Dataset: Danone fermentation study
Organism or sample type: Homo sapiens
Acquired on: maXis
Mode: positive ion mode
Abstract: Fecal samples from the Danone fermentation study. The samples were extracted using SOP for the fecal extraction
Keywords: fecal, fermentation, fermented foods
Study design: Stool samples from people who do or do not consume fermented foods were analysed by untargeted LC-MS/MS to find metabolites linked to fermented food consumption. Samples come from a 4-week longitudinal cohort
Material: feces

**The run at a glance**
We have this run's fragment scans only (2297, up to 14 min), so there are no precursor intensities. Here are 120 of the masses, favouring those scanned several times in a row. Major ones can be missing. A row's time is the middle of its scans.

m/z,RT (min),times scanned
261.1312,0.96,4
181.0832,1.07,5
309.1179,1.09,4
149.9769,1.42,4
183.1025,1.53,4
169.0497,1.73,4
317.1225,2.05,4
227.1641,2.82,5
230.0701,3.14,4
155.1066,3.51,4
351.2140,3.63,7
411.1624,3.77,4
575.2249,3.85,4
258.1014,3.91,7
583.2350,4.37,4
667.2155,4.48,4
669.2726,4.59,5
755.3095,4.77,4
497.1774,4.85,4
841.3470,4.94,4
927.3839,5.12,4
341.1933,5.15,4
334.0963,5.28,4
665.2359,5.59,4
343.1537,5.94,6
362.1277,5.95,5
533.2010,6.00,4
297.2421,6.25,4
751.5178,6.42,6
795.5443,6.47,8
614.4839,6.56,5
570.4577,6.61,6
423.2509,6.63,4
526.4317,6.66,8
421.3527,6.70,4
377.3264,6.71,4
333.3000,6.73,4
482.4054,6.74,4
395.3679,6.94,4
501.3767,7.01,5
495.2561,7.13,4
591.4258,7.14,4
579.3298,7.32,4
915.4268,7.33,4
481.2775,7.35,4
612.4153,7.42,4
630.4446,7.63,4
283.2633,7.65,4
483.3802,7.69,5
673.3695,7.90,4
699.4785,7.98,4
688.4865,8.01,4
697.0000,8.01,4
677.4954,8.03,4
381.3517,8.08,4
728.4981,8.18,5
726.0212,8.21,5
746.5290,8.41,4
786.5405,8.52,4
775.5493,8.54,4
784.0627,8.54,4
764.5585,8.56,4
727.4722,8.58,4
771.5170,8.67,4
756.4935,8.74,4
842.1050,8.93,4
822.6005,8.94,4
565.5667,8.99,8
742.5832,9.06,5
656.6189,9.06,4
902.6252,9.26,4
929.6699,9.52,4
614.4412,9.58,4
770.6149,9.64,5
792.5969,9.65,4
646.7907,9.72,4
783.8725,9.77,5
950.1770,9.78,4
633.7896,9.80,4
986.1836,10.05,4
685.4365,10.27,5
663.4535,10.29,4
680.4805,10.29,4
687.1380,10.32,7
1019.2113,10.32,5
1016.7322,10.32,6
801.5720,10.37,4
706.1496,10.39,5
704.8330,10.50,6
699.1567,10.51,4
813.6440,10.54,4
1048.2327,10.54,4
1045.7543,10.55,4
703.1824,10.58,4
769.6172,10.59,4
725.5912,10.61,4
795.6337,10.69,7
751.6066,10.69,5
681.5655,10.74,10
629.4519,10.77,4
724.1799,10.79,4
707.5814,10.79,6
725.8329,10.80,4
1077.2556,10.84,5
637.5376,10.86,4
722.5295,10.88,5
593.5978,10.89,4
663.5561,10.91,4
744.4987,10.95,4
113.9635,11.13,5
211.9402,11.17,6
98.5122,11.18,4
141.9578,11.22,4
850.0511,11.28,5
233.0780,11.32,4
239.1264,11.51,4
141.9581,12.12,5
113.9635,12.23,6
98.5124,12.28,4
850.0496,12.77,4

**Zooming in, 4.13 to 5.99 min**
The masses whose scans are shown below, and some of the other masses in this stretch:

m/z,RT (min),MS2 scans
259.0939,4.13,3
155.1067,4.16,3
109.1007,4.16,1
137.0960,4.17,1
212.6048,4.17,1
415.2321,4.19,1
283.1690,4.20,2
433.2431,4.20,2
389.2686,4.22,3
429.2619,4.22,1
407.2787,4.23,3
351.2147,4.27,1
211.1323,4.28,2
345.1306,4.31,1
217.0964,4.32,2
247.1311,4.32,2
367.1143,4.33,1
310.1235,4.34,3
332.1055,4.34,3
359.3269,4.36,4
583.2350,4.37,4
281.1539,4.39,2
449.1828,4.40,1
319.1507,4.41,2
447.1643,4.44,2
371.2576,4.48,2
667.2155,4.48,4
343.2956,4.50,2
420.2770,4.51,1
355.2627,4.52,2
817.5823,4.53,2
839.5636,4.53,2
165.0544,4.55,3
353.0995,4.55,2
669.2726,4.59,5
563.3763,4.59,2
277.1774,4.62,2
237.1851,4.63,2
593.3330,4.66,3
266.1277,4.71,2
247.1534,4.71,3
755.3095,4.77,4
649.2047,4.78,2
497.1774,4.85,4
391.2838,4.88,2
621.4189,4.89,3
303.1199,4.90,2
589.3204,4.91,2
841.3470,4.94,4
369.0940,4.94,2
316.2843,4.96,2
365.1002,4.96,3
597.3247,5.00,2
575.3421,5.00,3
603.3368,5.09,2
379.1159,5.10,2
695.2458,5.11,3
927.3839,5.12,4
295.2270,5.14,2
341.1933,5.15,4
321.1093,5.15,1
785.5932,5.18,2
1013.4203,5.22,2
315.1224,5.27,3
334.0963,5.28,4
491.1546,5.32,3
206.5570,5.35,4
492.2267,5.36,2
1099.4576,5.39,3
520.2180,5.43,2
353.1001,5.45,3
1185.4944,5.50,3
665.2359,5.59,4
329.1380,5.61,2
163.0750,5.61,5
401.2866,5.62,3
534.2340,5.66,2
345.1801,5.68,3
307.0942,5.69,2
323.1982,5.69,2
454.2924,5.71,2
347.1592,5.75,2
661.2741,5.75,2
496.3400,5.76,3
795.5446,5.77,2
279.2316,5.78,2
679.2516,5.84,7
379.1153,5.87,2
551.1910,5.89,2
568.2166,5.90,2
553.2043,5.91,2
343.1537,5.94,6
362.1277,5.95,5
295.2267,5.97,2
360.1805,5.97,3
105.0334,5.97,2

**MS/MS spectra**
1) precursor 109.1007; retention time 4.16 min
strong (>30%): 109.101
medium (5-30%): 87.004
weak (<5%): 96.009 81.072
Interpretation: The ion is C8H13+. A better scan would help confirm this.

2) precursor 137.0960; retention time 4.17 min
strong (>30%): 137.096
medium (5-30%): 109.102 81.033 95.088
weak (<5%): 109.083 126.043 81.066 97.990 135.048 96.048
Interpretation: The ion is C9H13O+. A better scan would help confirm this.

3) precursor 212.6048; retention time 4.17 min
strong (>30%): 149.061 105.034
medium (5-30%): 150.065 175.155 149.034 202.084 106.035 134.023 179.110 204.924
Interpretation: Not annotated.

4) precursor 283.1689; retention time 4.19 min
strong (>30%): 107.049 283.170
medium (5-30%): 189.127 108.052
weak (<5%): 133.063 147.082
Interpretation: C19H23O2+; most likely C19H22O2 as [M+H]+. No structure assigned. A better scan would help confirm this.
Annotated peaks:
- 107.049: C7H7O+ (C12H16O lost)
- 189.127: C13H17O+ (C6H6O lost)
- 283.170: C19H23O2+ precursor

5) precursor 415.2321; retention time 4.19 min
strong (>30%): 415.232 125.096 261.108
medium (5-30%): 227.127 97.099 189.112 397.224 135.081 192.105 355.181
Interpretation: The ion is C21H35O8+. A better scan would help confirm this.

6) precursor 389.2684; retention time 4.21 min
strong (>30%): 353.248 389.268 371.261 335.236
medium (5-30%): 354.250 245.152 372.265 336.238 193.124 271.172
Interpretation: C24H37O4+; most likely C24H36O4 as [M+H]+. No structure assigned. A better scan would help confirm this.
Ranked candidates:
- 3,12-Diketocholanic acid, CC(CCC(=O)O)C1CCC2C3CCC4CC(=O)CCC4(C)C3CC(=O)C12C as [M+H]+ (23%)
- 9(11),(5beta)-Cholenic acid-3alpha-ol-12-one, CC(CCC(=O)O)C1CCC2C3CCC4CC(O)CCC4(C)C3=CC(=O)C12C as [M+H]+ (7%)
- 7-Ketodeoxycholic acid, CC(CCC(=O)O)C1CCC2C3C(=O)CC4CC(O)CCC4(C)C3CC(O)C12C as [M+H-H2O]+ (5%)
- none of these (65%)
Annotated peaks:
- 245.152: C16H21O2+ (C8H16O2 lost)
- 335.236: C24H31O+ (3 H2O lost)
- 353.248: C24H33O2+ (2 H2O lost)
- 389.268: C24H37O4+ precursor

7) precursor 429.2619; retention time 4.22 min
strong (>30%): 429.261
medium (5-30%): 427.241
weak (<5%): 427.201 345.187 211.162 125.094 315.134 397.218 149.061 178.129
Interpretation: Best ion formula, uncertain: C24H38NaO5+. A better scan would help confirm this.

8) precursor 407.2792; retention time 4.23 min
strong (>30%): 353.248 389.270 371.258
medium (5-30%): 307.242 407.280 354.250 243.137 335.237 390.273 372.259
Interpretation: Tentative: 3-alpha-7-beta-12-keto (C24H38O5, [M+H]+), C12(C)CCC(O)CC1CC(O)C1C2CC(=O)C2(C)C(C(C)CCC(=O)O)CCC12, or a close isomer. Could also be 7-Ketodeoxycholic acid (CC(CCC(=O)O)C1CCC2C3C(=O)CC4CC(O)CCC4(C)C3CC(O)C12C).
Annotated peaks:
- 307.242: C23H31+
- 335.237: C24H31O+
- 353.248: C24H33O2+ (3 H2O lost)
- 371.258: C24H35O3+ (2 H2O lost)
- 389.270: C24H37O4+ (H2O lost)
- 407.280: C24H39O5+ precursor

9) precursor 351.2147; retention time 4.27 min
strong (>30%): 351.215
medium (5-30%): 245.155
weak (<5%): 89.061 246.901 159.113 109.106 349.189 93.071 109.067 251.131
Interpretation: Best ion formula, uncertain: C20H31O5+. A better scan would help confirm this.

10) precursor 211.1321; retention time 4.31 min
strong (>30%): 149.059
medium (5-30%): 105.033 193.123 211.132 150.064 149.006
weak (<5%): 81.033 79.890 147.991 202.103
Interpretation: C12H19O3+; most likely C12H18O3 as [M+H]+. No structure assigned. A better scan would help confirm this.
Annotated peaks:
- 81.033: C5H5O+ (C7H14O2 lost)
- 105.033: C7H5O+
- 149.059: C9H9O2+
- 211.132: C12H19O3+ precursor

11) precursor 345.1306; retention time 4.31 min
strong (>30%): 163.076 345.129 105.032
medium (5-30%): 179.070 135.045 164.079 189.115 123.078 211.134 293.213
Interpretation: Best ion formula, uncertain: C17H22NaO6+. A better scan would help confirm this.
Annotated peaks:
- 105.032: C5H6NaO+
- 123.078: C6H12NaO+
- 163.076: C10H11O2+ (C7H11NaO4 lost)
- 179.070: C10H11O3+ (C7H11NaO3 lost)
- 345.129: C17H22NaO6+ precursor

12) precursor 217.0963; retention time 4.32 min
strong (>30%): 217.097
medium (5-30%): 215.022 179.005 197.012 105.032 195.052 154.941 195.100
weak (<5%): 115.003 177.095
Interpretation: The ion is C12H13N2O2+. A better scan would help confirm this.

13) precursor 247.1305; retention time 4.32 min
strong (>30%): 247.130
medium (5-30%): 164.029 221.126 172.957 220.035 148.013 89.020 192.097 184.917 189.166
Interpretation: Best ion formula, uncertain: C13H20NaO3+. A better scan would help confirm this.

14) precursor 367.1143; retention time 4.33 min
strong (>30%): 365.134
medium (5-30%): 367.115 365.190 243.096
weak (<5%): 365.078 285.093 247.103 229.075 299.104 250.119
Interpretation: Best ion formula, uncertain: C19H20NaO6+. A better scan would help confirm this. Some main peaks are unassigned, so the spectrum may be mixed.

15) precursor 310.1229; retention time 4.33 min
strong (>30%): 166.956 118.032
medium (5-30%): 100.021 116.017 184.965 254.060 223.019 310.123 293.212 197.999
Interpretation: C12H25NO4PS+; most likely C12H24NO4PS as [M+H]+. No structure assigned.
Annotated peaks:
- 100.021: C4H6NS+
- 116.017: C4H6NOS+ (C8H19O3P lost)
- 118.032: C4H8NOS+ (C8H17O3P lost)
- 166.956: C3H4O4PS+ (C9H21N lost)
- 197.999: C4H9NO4PS+ (C8H16 lost)
- 223.019: C7H12O4PS+ (C5H13N lost)
- 254.060: C8H17NO4PS+ (C4H8 lost)
- 310.123: C12H25NO4PS+ precursor

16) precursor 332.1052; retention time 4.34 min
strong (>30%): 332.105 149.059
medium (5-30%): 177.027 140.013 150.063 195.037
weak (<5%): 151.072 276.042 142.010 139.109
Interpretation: Comes out with scan 15, and the two masses fit one molecule, C12H24NO4PS, as [M+H]+ there and [M+Na]+ here. Without that clue: C18H19ClNO3+; most likely C18H18ClNO3 as [M+H]+. No structure assigned. A better scan would help confirm this.
Annotated peaks:
- 149.059: C9H9O2+ (C9H10ClNO lost)
- 276.042: C14H11ClNO3+ (C4H8 lost)
- 332.105: C18H19ClNO3+ precursor

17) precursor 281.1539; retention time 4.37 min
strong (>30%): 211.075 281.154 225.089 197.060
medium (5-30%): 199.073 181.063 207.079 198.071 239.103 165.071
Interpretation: C19H21O2+; most likely C19H20O2 as [M+H]+. No structure assigned. A better scan would help confirm this.
Ranked candidates:
- Oc1ccc2cc1Oc1ccc(cc1)CCCC=CCC2 as [M+H]+ (41%)
- Acerogenin B, Oc1ccc2cc1Oc1ccc(cc1)CCCCC(O)CC2 as [M+H-H2O]+ (3%)
- none of these (56%)
Annotated peaks:
- 207.079: C15H11O+ (C4H10O lost)
- 211.075: C14H11O2+ (C5H10 lost)
- 225.089: C15H13O2+ (C4H8 lost)
- 281.154: C19H21O2+ precursor

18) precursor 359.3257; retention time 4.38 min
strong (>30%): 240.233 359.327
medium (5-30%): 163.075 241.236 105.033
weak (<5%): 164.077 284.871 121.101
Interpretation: Best ion formula, uncertain: C20H43N2O3+. A better scan would help confirm this.

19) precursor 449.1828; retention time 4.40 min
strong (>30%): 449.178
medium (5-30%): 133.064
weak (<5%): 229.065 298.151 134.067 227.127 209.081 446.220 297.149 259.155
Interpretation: Unknown.

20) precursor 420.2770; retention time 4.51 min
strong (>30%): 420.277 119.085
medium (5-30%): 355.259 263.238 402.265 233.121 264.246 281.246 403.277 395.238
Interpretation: Mass differences fit H2O to 402.265. Low-mass fragments fit 119.085 C9H11+.

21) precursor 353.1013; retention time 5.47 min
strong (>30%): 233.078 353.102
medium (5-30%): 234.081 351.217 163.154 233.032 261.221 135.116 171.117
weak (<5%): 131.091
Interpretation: Low-mass fragments fit 135.116 C10H15+.

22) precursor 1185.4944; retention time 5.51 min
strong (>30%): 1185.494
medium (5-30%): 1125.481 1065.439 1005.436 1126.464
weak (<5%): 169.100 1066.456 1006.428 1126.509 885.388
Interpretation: Low-mass fragments fit 169.100 C13H13+.

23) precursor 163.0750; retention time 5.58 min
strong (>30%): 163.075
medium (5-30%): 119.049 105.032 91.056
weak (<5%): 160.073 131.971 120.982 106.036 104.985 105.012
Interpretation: C10H11O2+; most likely C10H10O2 as [M+H]+. No structure assigned. A better scan would help confirm this.
Ranked candidates for C10H10O2 [M+H]+:
- 3-methyl-2,4-benzodioxepine, CC1OC=c2ccccc2=CO1 (25%)
- Benzoylacetone, CC(=O)CC(=O)c1ccccc1 (15%)
- Allyl benzoate, C=CCOC(=O)c1ccccc1 (11%)
- none of these (49%)
Annotated peaks:
- 105.032: C7H5O+ (C3H6O lost)
- 119.049: C8H7O+ (C2H4O lost)
- 163.075: C10H11O2+ precursor

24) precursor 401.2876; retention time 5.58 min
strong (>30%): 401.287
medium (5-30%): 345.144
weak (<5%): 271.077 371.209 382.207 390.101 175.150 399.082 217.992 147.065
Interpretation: Best ion formula, uncertain: C20H42NaO6+. This ion alone may not settle the call.

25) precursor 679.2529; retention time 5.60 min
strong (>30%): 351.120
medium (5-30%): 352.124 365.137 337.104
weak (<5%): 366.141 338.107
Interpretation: Best ion formula, uncertain: C38H40NaO10+.
Annotated peaks:
- 365.137: C22H21O5+

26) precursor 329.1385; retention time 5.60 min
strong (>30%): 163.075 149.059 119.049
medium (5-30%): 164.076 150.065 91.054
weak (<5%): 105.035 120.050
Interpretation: Tentatively 2-(2-benzoyloxyethoxy)ethyl 4-methylbenzoate, Cc1ccc(C(=O)OCCOCCOC(=O)c2ccccc2)cc1 (C19H20O5, [M+H]+). Class: Benzene and substituted derivatives.
Ranked candidates for C19H20O5 [M+H]+:
- 2-(2-benzoyloxyethoxy)ethyl 4-methylbenzoate, Cc1ccc(C(=O)OCCOCCOC(=O)c2ccccc2)cc1 (62%)
- none of these (38%)
Annotated peaks:
- 91.054: C7H7+
- 119.049: C8H7O+
- 149.059: C9H9O2+ (C10H12O3 lost)
- 163.075: C10H11O2+ (C9H10O3 lost)

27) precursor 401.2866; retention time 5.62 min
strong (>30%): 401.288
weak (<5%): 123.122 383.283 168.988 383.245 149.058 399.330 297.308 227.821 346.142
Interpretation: Best ion formula, uncertain: C20H42NaO6+. This ion alone may not settle the call.

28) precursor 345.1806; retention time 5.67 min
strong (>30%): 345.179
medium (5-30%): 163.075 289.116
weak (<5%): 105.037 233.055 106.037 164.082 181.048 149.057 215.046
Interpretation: C19H25N2O4+; most likely C19H24N2O4 as [M+H]+. No structure assigned.
Annotated peaks:
- 163.075: C10H11O2+ (C9H14N2O2 lost)
- 181.048: C9H9O4+ (C10H16N2 lost)
- 233.055: C11H9N2O4+ (C8H16 lost)
- 289.116: C15H17N2O4+ (C4H8 lost)
- 345.179: C19H25N2O4+ precursor

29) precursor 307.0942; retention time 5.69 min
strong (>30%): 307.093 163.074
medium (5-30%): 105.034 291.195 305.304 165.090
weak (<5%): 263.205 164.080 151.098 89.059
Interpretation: C17H16NaO4+; most likely C17H16O4 as [M+Na]+. No structure assigned.
Ranked candidates for C17H16O4 [M+Na]+:
- CC(COC(=O)c1ccccc1)OC(=O)c1ccccc1 (41%)
- 3-benzoyloxypropyl benzoate, O=C(OCCCOC(=O)c1ccccc1)c1ccccc1 (22%)
- none of these (37%)
Annotated peaks:
- 105.034: C7H5O+
- 163.074: C10H11O2+ (C7H5NaO2 lost)
- 165.090: C10H13O2+ (C7H3NaO2 lost)
- 307.093: C17H16NaO4+ precursor

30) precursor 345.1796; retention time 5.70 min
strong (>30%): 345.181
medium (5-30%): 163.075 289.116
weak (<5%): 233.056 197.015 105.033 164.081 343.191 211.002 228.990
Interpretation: C19H25N2O4+; most likely C19H24N2O4 as [M+H]+. No structure assigned. A better scan would help confirm this.
Annotated peaks:
- 105.033: C7H5O+
- 163.075: C10H11O2+ (C9H14N2O2 lost)
- 233.056: C11H9N2O4+ (C8H16 lost)
- 345.181: C19H25N2O4+ precursor

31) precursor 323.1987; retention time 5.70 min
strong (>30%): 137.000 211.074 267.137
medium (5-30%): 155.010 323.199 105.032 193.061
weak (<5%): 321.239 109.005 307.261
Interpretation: Likely butyl 3-dibutoxyphosphorylpropanoate, CCCCOC(=O)CCP(=O)(OCCCC)OCCCC (C15H31O5P, [M+H]+). Class: Organic phosphonic acids and derivatives.
Ranked candidates for C15H31O5P [M+H]+:
- butyl 3-dibutoxyphosphorylpropanoate, CCCCOC(=O)CCP(=O)(OCCCC)OCCCC (70%)
- none of these (30%)
Annotated peaks:
- 105.032: C7H5O+
- 109.005: C2H6O3P+
- 137.000: C3H6O4P+ (C12H26O lost)
- 155.010: C3H8O5P+ (C12H24 lost)
- 193.061: C7H14O4P+ (C8H18O lost)
- 211.074: C7H16O5P+ (C8H16 lost)
- 323.199: C15H32O5P+ precursor

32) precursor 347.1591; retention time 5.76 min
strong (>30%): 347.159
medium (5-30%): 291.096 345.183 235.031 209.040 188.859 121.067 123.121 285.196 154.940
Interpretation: Best ion formula, uncertain: C14H29NaO6P+. A better scan would help confirm this.

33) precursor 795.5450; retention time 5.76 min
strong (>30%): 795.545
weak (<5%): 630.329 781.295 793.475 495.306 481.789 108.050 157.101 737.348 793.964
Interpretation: Best ion formula, uncertain: C39H80NaO14+. This ion alone may not settle the call.

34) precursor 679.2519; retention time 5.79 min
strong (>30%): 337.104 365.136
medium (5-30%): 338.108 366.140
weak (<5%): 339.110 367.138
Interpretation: Best ion formula, uncertain: C38H40NaO10+. This ion alone may not settle the call.

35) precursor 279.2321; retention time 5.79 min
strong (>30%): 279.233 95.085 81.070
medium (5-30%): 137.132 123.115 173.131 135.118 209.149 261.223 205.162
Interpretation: The ion is C18H31O2+. Class: Fatty Acyls. A better scan would help confirm this.
Annotated peaks:
- 81.070: C6H9+ (C12H22O2 lost)
- 95.085: C7H11+ (C11H20O2 lost)
- 137.132: C10H17+ (C8H14O2 lost)
- 279.233: C18H31O2+ precursor

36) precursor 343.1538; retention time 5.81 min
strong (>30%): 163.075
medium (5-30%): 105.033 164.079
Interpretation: [M+H]+ of C20H22O5; probably Di(propylene glycol) dibenzoate, CC(COCC(C)OC(=O)c1ccccc1)OC(=O)c1ccccc1 or a near isomer. Class: Benzene and substituted derivatives.
Ranked candidates for C20H22O5 [M+H]+:
- Di(propylene glycol) dibenzoate, CC(COCC(C)OC(=O)c1ccccc1)OC(=O)c1ccccc1 (34%)
- 2-(2-benzoyloxypropoxy)propyl benzoate, CC(COC(=O)c1ccccc1)OCC(C)OC(=O)c1ccccc1 (11%)
- 3-(3-benzoyloxypropoxy)propyl benzoate, O=C(OCCCOCCCOC(=O)c1ccccc1)c1ccccc1 (10%)
- 2-(1-benzoyloxypropan-2-yloxy)propyl benzoate, CC(COC(=O)c1ccccc1)OC(C)COC(=O)c1ccccc1 (9%)
- none of these (36%)
Annotated peaks:
- 105.033: C7H5O+
- 163.075: C10H11O2+ (C10H12O3 lost)

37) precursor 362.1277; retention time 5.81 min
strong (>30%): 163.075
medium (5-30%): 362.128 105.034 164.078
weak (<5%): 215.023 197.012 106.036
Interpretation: No annotation.

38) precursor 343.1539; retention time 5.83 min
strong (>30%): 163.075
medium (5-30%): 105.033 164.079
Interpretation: [M+H]+ of C20H22O5; probably Di(propylene glycol) dibenzoate, CC(COCC(C)OC(=O)c1ccccc1)OC(=O)c1ccccc1 or a near isomer. Class: Benzene and substituted derivatives.
Ranked candidates for C20H22O5 [M+H]+:
- Di(propylene glycol) dibenzoate, CC(COCC(C)OC(=O)c1ccccc1)OC(=O)c1ccccc1 (34%)
- 2-(2-benzoyloxypropoxy)propyl benzoate, CC(COC(=O)c1ccccc1)OCC(C)OC(=O)c1ccccc1 (11%)
- 3-(3-benzoyloxypropoxy)propyl benzoate, O=C(OCCCOCCCOC(=O)c1ccccc1)c1ccccc1 (10%)
- 2-(1-benzoyloxypropan-2-yloxy)propyl benzoate, CC(COC(=O)c1ccccc1)OC(C)COC(=O)c1ccccc1 (9%)
- none of these (36%)
Annotated peaks:
- 105.033: C7H5O+
- 163.075: C10H11O2+ (C10H12O3 lost)

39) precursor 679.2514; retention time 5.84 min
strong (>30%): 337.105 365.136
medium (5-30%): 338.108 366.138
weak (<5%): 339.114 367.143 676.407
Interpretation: Formula candidates: C33H44O13P+, score 0.17; C38H40NaO10+, score 0.12.

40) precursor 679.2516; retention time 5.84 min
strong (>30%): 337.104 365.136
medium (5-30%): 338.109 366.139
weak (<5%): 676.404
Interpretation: Formula candidates: C40H39O10+, score 0.17.

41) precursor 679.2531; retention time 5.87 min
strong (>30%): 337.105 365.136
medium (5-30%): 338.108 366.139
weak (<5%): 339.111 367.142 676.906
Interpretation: Formula candidates: C26H44N2NaO17+, score 0.09.

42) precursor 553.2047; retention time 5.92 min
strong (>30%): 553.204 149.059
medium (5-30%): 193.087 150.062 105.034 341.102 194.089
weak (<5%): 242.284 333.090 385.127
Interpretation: Best ion formula, uncertain: C28H34NaO10+. A better scan would help confirm this.
Ranked candidates for C28H34O10 [M+Na]+:
- O=C(CCCCC(=O)OCCOCCC(=O)Oc1ccccc1)OCCOCCOC(=O)c1ccccc1 (15%)
- bis[2-(2-benzoyloxyethoxy)ethyl] hexanedioate, O=C(CCCCC(=O)OCCOCCOC(=O)c1ccccc1)OCCOCCOC(=O)c1ccccc1 (12%)
- none of these (73%)
Annotated peaks:
- 105.034: C7H5O+
- 149.059: C9H9O2+
- 341.102: C19H17O6+
- 553.204: C28H34NaO10+ precursor

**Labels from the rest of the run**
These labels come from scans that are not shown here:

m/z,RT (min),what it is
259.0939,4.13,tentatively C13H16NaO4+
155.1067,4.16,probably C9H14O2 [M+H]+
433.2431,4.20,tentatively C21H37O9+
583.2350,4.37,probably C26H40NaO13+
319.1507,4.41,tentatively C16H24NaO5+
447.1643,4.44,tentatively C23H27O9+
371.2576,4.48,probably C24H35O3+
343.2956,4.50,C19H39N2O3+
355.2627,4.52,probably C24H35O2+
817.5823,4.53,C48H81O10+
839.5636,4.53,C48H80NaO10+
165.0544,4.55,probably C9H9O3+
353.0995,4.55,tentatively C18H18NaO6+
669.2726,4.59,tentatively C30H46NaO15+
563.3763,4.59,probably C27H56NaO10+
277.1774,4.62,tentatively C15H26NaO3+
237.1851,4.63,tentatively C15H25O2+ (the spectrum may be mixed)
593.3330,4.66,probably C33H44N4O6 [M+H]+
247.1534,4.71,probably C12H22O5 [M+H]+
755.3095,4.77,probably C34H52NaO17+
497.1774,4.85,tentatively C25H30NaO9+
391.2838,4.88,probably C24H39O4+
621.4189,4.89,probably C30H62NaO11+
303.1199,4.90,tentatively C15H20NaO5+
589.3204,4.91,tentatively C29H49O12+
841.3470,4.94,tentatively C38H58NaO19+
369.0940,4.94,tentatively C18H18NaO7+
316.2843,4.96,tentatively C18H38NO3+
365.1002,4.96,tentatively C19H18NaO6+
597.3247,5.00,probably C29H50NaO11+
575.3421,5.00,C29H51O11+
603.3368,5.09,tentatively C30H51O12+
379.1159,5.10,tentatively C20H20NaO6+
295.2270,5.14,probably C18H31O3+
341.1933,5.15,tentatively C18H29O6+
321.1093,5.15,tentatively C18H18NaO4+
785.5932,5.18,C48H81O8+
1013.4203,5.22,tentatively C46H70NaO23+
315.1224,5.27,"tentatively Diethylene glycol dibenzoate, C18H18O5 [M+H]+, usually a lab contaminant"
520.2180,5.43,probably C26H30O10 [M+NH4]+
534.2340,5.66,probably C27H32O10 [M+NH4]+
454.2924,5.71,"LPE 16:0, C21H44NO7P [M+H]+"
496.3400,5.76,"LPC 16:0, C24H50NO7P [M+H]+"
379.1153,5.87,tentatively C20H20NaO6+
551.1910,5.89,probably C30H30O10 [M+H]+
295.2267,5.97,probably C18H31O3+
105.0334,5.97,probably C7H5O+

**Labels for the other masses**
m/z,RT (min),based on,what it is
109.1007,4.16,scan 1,probably C8H13+
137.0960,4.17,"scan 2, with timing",probably [M+H-H2O]+ of the molecule that gives 155.1067 (C9H14O2)
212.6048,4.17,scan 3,unknown
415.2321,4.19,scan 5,probably C21H35O8+
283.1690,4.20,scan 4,probably C19H22O2 [M+H]+
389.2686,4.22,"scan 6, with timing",probably [M+H-H2O]+ of the molecule that gives 407.2787 (tentatively 3-alpha-7-beta-12-keto or an isomer)
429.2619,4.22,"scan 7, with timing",probably [M+Na]+ of the molecule that gives 407.2787 (tentatively 3-alpha-7-beta-12-keto or an isomer)
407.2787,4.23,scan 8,"tentatively 3-alpha-7-beta-12-keto or an isomer, C24H38O5 [M+H]+"
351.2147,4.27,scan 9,tentatively C20H31O5+
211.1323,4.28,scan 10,probably C12H18O3 [M+H]+
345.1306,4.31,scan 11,tentatively C17H22NaO6+
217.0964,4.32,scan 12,probably C12H13N2O2+
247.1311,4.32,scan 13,tentatively C13H20NaO3+
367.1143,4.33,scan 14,tentatively C19H20NaO6+ (the spectrum may be mixed)
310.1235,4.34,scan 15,probably C12H24NO4PS [M+H]+
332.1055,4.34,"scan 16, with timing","probably C18H18ClNO3 [M+H]+, though it may just be [M+Na]+ of the molecule that gives 310.1235 (C12H24NO4PS)"
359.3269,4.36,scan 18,tentatively C20H43N2O3+
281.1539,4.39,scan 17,probably C19H20O2 [M+H]+
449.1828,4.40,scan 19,unknown
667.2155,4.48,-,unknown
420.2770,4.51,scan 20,unknown
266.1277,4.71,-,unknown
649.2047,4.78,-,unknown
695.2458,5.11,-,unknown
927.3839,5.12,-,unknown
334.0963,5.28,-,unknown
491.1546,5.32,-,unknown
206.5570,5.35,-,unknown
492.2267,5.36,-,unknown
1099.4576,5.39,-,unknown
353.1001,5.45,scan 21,unknown
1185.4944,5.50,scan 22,unknown
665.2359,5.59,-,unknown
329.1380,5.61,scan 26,"tentatively 2-(2-benzoyloxyethoxy)ethyl 4-methylbenzoate, C19H20O5 [M+H]+, usually a lab contaminant"
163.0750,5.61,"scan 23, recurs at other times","probably C10H10O2 [M+H]+ (perhaps background, or a peak's tail)"
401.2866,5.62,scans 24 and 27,tentatively C20H42NaO6+
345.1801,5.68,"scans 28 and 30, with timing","probably C19H24N2O4 [M+H]+, though it may just be [M+Na]+ of the molecule that gives 323.1982 (likely butyl 3-dibutoxyphosphorylpropanoate), usually a lab contaminant"
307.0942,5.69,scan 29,probably C17H16O4 [M+Na]+
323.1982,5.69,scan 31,"likely butyl 3-dibutoxyphosphorylpropanoate, C15H31O5P [M+H]+, usually a lab contaminant"
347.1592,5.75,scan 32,tentatively C14H29NaO6P+
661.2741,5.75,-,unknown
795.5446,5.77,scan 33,tentatively C39H80NaO14+
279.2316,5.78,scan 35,probably C18H31O2+
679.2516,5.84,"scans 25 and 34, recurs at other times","tentatively C38H40NaO10+ (perhaps background, or a peak's tail)"
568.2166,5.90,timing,probably [M+NH4]+ of the molecule that gives 551.1910 (C30H30O10)
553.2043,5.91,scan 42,tentatively C28H34NaO10+
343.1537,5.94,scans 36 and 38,"likely Di(propylene glycol) dibenzoate or an isomer, C20H22O5 [M+H]+, usually a lab contaminant"
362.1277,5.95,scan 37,unknown
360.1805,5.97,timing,"probably [M+NH4]+ of the molecule that gives 343.1537 (likely Di(propylene glycol) dibenzoate or an isomer), usually a lab contaminant"

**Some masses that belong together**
- At 4.16 min, 2 masses probably come from one molecule, C9H14O2: 155.1067 [M+H]+ and 137.0960 [M+H-H2O]+.
- At 4.23 min, 3 masses probably come from one molecule, tentatively 3-alpha-7-beta-12-keto or an isomer (C24H38O5): 407.2787 [M+H]+, 429.2619 [M+Na]+ and 389.2686 [M+H-H2O]+.
- At 5.89 min, 2 masses probably come from one molecule, C30H30O10: 551.1910 [M+H]+ and 568.2166 [M+NH4]+.
- At 5.94 min, 2 masses probably come from one molecule, likely Di(propylene glycol) dibenzoate or an isomer (C20H22O5), usually a lab contaminant: 343.1537 [M+H]+ and 360.1805 [M+NH4]+.